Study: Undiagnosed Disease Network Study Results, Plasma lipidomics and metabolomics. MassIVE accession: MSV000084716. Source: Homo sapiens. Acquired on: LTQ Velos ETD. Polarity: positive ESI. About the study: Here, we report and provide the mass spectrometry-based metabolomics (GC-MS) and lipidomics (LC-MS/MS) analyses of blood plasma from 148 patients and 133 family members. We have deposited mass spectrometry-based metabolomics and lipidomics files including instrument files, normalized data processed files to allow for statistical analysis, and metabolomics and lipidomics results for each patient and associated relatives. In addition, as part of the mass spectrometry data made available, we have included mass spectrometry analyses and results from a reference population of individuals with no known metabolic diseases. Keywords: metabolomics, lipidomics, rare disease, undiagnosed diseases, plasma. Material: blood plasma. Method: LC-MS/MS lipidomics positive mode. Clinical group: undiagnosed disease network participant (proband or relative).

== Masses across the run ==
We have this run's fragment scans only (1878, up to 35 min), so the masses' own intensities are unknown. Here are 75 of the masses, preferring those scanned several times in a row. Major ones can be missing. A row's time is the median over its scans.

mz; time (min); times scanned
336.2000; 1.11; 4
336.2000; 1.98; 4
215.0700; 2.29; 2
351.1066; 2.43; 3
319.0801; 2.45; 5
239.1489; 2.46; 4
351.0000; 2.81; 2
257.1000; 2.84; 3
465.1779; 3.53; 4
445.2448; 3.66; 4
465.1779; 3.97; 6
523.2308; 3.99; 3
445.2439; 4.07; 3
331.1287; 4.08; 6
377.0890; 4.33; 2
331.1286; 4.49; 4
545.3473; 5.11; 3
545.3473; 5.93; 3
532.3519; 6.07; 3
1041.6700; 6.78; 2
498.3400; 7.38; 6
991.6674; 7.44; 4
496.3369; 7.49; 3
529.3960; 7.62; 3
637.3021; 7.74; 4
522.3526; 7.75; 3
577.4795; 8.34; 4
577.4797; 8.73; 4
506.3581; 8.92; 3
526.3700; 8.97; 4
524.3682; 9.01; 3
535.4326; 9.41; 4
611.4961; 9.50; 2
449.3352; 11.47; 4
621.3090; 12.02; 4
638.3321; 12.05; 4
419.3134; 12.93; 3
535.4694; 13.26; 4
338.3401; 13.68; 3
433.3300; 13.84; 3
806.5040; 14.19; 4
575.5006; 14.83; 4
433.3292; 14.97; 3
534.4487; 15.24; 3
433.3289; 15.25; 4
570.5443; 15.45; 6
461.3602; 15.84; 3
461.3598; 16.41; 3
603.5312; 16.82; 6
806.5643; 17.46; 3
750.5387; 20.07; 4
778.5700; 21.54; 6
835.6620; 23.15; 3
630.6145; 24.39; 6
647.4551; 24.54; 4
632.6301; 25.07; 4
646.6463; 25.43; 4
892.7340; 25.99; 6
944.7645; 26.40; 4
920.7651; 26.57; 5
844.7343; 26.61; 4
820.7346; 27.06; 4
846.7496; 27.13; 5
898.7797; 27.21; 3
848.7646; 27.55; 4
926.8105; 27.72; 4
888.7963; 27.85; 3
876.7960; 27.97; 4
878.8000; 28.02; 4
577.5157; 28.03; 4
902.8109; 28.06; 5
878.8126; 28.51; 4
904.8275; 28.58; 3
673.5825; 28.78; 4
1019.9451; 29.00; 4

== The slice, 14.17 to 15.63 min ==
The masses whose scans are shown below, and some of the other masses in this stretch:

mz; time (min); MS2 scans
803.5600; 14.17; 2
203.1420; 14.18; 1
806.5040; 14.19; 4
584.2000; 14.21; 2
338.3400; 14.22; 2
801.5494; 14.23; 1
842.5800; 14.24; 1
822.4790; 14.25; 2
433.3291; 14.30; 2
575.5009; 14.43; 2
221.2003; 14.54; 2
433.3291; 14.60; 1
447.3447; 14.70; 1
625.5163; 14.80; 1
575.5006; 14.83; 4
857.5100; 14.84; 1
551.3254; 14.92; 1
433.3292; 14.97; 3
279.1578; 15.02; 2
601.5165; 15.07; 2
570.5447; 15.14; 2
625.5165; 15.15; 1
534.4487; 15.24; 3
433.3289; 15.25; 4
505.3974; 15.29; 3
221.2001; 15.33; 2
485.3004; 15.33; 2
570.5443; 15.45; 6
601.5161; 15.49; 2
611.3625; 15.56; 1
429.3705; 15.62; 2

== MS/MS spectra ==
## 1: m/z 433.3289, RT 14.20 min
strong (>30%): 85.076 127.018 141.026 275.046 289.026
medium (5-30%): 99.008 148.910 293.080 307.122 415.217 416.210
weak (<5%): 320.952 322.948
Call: Ion formula probably C27H45O4+. This scan alone may not settle the call. Much of the strong signal is not assigned to this ion.

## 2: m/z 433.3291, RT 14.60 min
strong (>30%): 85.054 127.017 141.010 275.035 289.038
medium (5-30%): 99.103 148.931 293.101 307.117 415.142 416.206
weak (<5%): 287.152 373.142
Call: Ion formula probably C27H45O4+. This scan alone may not settle the call. Much of the strong signal is not assigned to this ion.

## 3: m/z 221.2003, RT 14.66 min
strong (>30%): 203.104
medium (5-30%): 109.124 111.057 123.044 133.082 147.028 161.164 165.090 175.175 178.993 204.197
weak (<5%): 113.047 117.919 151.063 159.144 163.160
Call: No annotation.

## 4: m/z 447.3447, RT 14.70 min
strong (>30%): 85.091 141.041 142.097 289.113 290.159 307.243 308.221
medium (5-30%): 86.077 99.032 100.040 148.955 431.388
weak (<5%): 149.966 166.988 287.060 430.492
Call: Ion formula probably C28H47O4+. This scan alone may not settle the call. Much of the strong signal is not assigned to this ion.

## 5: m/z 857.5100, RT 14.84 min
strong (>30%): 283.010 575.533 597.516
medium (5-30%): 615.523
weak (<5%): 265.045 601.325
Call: Ion formula probably C43H79NaO13P+. This scan alone may not settle the call.

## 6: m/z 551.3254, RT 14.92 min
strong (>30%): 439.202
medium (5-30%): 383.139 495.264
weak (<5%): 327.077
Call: [M+H]+ of C34H47O4P; best candidate, uncertain: bis(2,4-ditert-butylphenyl) phenyl phosphate, CC(C)(C)c1ccc(OP(=O)(Oc2ccccc2)Oc2ccc(C(C)(C)C)cc2C(C)(C)C)c(C(C)(C)C)c1. Estimated probability 0.55.
Peak assignments: m/z 383.139 C22H24O4P+; m/z 439.202 C26H32O4P+; m/z 495.264 C30H40O4P+
Possible structures for C34H47O4P [M+H]+ (probability): 0.55 bis(2,4-ditert-butylphenyl) phenyl phosphate, CC(C)(C)c1ccc(OP(=O)(Oc2ccccc2)Oc2ccc(C(C)(C)C)cc2C(C)(C)C)c(C(C)(C)C)c1; 0.45 not listed

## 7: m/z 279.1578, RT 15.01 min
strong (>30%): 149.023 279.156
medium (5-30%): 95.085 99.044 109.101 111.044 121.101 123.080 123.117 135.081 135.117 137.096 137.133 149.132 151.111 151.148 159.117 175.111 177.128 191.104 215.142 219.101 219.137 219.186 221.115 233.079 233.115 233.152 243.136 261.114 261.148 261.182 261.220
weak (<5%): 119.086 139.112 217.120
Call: Likely formula C16H22O4 ([M+H]+, ion C16H23O4+). Estimated probability 0.84.
Peak assignments: m/z 95.085 C7H11+; m/z 99.044 C5H7O2+; m/z 109.101 C8H13+; m/z 111.044 C6H7O2+; m/z 119.086 C9H11+; m/z 121.101 C9H13+; m/z 123.080 C8H11O+; m/z 123.117 C9H15+; m/z 135.117 C10H15+; m/z 137.096 C9H13O+; m/z 137.133 C10H17+; m/z 139.112 C9H15O+; m/z 149.023 C8H5O3+; m/z 149.132 C11H17+; m/z 151.111 C10H15O+; m/z 151.148 C11H19+; m/z 159.117 C12H15+; m/z 175.111 C12H15O+; m/z 177.128 C12H17O+; m/z 215.142 C15H19O+; m/z 219.101 C13H15O3+; m/z 219.137 C14H19O2+; m/z 233.115 C14H17O3+; m/z 233.152 C15H21O2+; m/z 261.148 C16H21O3+; m/z 279.156 C16H23O4+ precursor
Possible structures for C16H22O4 [M+H]+ (probability): 0.20 Dibutyl phthalate, CCCCOC(=O)c1ccccc1C(=O)OCCCC; 0.04 Octyl hydrogen phthalate, CCCCCCCCOC(=O)c1ccccc1C(=O)O; 0.76 not listed

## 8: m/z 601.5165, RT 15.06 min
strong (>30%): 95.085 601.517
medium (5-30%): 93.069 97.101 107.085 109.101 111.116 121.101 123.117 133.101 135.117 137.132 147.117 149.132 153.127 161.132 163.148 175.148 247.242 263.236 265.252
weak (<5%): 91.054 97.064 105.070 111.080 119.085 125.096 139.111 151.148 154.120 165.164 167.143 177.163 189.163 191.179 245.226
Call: Likely formula C39H70O5 ([M+H-H2O]+, ion C39H69O4+). Estimated probability 0.84.
Peak assignments: m/z 91.054 C7H7+; m/z 93.069 C7H9+; m/z 95.085 C7H11+; m/z 97.064 C6H9O+; m/z 97.101 C7H13+; m/z 105.070 C8H9+; m/z 107.085 C8H11+; m/z 109.101 C8H13+; m/z 111.080 C7H11O+; m/z 111.116 C8H15+; m/z 119.085 C9H11+; m/z 121.101 C9H13+; m/z 123.117 C9H15+; m/z 133.101 C10H13+; m/z 135.117 C10H15+; m/z 137.132 C10H17+; m/z 147.117 C11H15+; m/z 149.132 C11H17+; m/z 151.148 C11H19+; m/z 153.127 C10H17O+; m/z 161.132 C12H17+; m/z 163.148 C12H19+; m/z 165.164 C12H21+; m/z 167.143 C11H19O+; m/z 175.148 C13H19+; m/z 177.163 C13H21+; m/z 189.163 C14H21+; m/z 245.226 C18H29+; m/z 247.242 C18H31+; m/z 263.236 C18H31O+; m/z 265.252 C18H33O+; m/z 601.517 C39H69O4+ precursor

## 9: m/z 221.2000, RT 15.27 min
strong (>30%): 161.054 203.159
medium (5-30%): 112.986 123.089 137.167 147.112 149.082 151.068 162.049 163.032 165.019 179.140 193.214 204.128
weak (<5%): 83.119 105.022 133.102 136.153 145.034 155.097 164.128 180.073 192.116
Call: Unknown.

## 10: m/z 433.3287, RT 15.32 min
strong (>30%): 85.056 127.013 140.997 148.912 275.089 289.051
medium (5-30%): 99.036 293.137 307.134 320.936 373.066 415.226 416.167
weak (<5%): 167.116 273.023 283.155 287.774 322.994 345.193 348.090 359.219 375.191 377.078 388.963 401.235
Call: Ion formula probably C27H45O4+. This scan alone may not settle the call. Much of the strong signal is not assigned to this ion.

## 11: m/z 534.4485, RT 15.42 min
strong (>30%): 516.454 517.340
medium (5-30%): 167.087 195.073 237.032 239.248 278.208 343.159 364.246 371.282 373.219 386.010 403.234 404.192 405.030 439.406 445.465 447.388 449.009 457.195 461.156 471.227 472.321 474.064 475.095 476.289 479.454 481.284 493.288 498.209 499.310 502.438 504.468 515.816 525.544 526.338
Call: Ion formula probably C33H60NO4+. This scan alone may not settle the call. Much of the strong signal is not assigned to this ion.

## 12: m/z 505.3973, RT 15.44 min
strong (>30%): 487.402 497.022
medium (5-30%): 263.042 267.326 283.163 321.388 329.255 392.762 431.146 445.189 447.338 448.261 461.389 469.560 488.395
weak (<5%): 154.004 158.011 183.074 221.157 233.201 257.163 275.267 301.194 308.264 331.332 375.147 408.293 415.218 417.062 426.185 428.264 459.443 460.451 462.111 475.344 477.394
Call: Ion formula probably C30H53N2O4+. This scan alone may not settle the call. Much of the strong signal is not assigned to this ion.

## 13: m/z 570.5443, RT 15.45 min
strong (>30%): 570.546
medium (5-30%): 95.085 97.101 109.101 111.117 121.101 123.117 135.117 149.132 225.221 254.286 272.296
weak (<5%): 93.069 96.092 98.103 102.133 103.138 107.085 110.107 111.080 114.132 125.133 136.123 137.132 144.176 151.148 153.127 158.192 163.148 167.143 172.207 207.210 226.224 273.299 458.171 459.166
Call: By mass alone: 163.148 C12H19+, 153.127 C10H17O+, 151.148 C11H19+, 149.132 C11H17+, 137.132 C10H17+, 135.117 C10H15+, 125.133 C9H17+, 123.117 C9H15+, 121.101 C9H13+, 111.117 C8H15+, 109.101 C8H13+, 107.085 C8H11+, 97.101 C7H13+, 95.085 C7H11+, 93.069 C7H9+.

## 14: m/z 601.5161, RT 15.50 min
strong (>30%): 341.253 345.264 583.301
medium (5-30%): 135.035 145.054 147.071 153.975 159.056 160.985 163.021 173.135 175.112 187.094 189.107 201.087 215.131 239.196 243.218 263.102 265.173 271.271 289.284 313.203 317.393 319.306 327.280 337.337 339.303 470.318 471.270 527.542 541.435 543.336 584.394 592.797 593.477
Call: Composition C39H69O4+; not identified further. This scan alone may not settle the call. Much of the strong signal is not assigned to this ion.

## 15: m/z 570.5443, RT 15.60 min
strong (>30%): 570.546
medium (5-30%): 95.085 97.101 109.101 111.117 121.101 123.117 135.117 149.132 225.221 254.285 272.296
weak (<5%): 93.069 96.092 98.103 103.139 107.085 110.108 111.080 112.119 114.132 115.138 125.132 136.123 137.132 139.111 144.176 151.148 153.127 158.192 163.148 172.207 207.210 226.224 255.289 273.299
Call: By mass alone: 163.148 C12H19+, 153.127 C10H17O+, 151.148 C11H19+, 149.132 C11H17+, 137.132 C10H17+, 135.117 C10H15+, 125.132 C9H17+, 123.117 C9H15+, 121.101 C9H13+, 111.117 C8H15+, 109.101 C8H13+, 107.085 C8H11+, 97.101 C7H13+, 95.085 C7H11+, 93.069 C7H9+.

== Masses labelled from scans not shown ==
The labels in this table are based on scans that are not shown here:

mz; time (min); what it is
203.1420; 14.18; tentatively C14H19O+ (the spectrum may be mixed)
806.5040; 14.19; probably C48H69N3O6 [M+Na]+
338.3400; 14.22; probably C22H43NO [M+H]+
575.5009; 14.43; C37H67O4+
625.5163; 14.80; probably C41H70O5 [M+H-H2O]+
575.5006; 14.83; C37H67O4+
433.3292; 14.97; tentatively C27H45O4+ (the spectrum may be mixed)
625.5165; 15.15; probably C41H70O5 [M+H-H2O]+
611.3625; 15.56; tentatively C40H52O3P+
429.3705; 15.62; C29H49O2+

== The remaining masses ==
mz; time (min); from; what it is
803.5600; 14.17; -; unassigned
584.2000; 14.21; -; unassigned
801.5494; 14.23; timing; probably [M+NH4]+ of the molecule that gives 806.5040 (C48H69N3O6)
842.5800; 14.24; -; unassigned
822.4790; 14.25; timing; probably [M+K]+ of the molecule that gives 806.5040 (C48H69N3O6)
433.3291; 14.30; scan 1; tentatively C27H45O4+ (the spectrum may be mixed)
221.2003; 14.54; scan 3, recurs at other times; unassigned (perhaps background, or a peak's tail)
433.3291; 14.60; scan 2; tentatively C27H45O4+ (the spectrum may be mixed)
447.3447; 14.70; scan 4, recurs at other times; tentatively C28H47O4+ (the spectrum may be mixed) (perhaps background, or a peak's tail)
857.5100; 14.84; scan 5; tentatively C43H79NaO13P+
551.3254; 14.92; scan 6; tentatively bis(2,4-ditert-butylphenyl) phenyl phosphate, C34H47O4P [M+H]+, usually a lab contaminant
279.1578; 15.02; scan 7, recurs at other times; probably C16H22O4 [M+H]+ (perhaps background, or a peak's tail)
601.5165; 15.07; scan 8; probably C39H70O5 [M+H-H2O]+
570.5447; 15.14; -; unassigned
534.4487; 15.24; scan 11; tentatively C33H60NO4+ (the spectrum may be mixed)
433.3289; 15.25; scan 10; tentatively C27H45O4+ (the spectrum may be mixed)
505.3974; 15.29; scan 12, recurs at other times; tentatively C30H53N2O4+ (the spectrum may be mixed) (perhaps background, or a peak's tail)
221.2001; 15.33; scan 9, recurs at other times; unassigned (perhaps background, or a peak's tail)
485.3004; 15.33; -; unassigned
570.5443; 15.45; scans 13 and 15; unassigned
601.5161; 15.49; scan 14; probably C39H69O4+ (the spectrum may be mixed)

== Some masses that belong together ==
- At 14.19 min, 3 masses probably come from one molecule, C48H69N3O6: 806.5040 [M+Na]+, 801.5494 [M+NH4]+ and 822.4790 [M+K]+.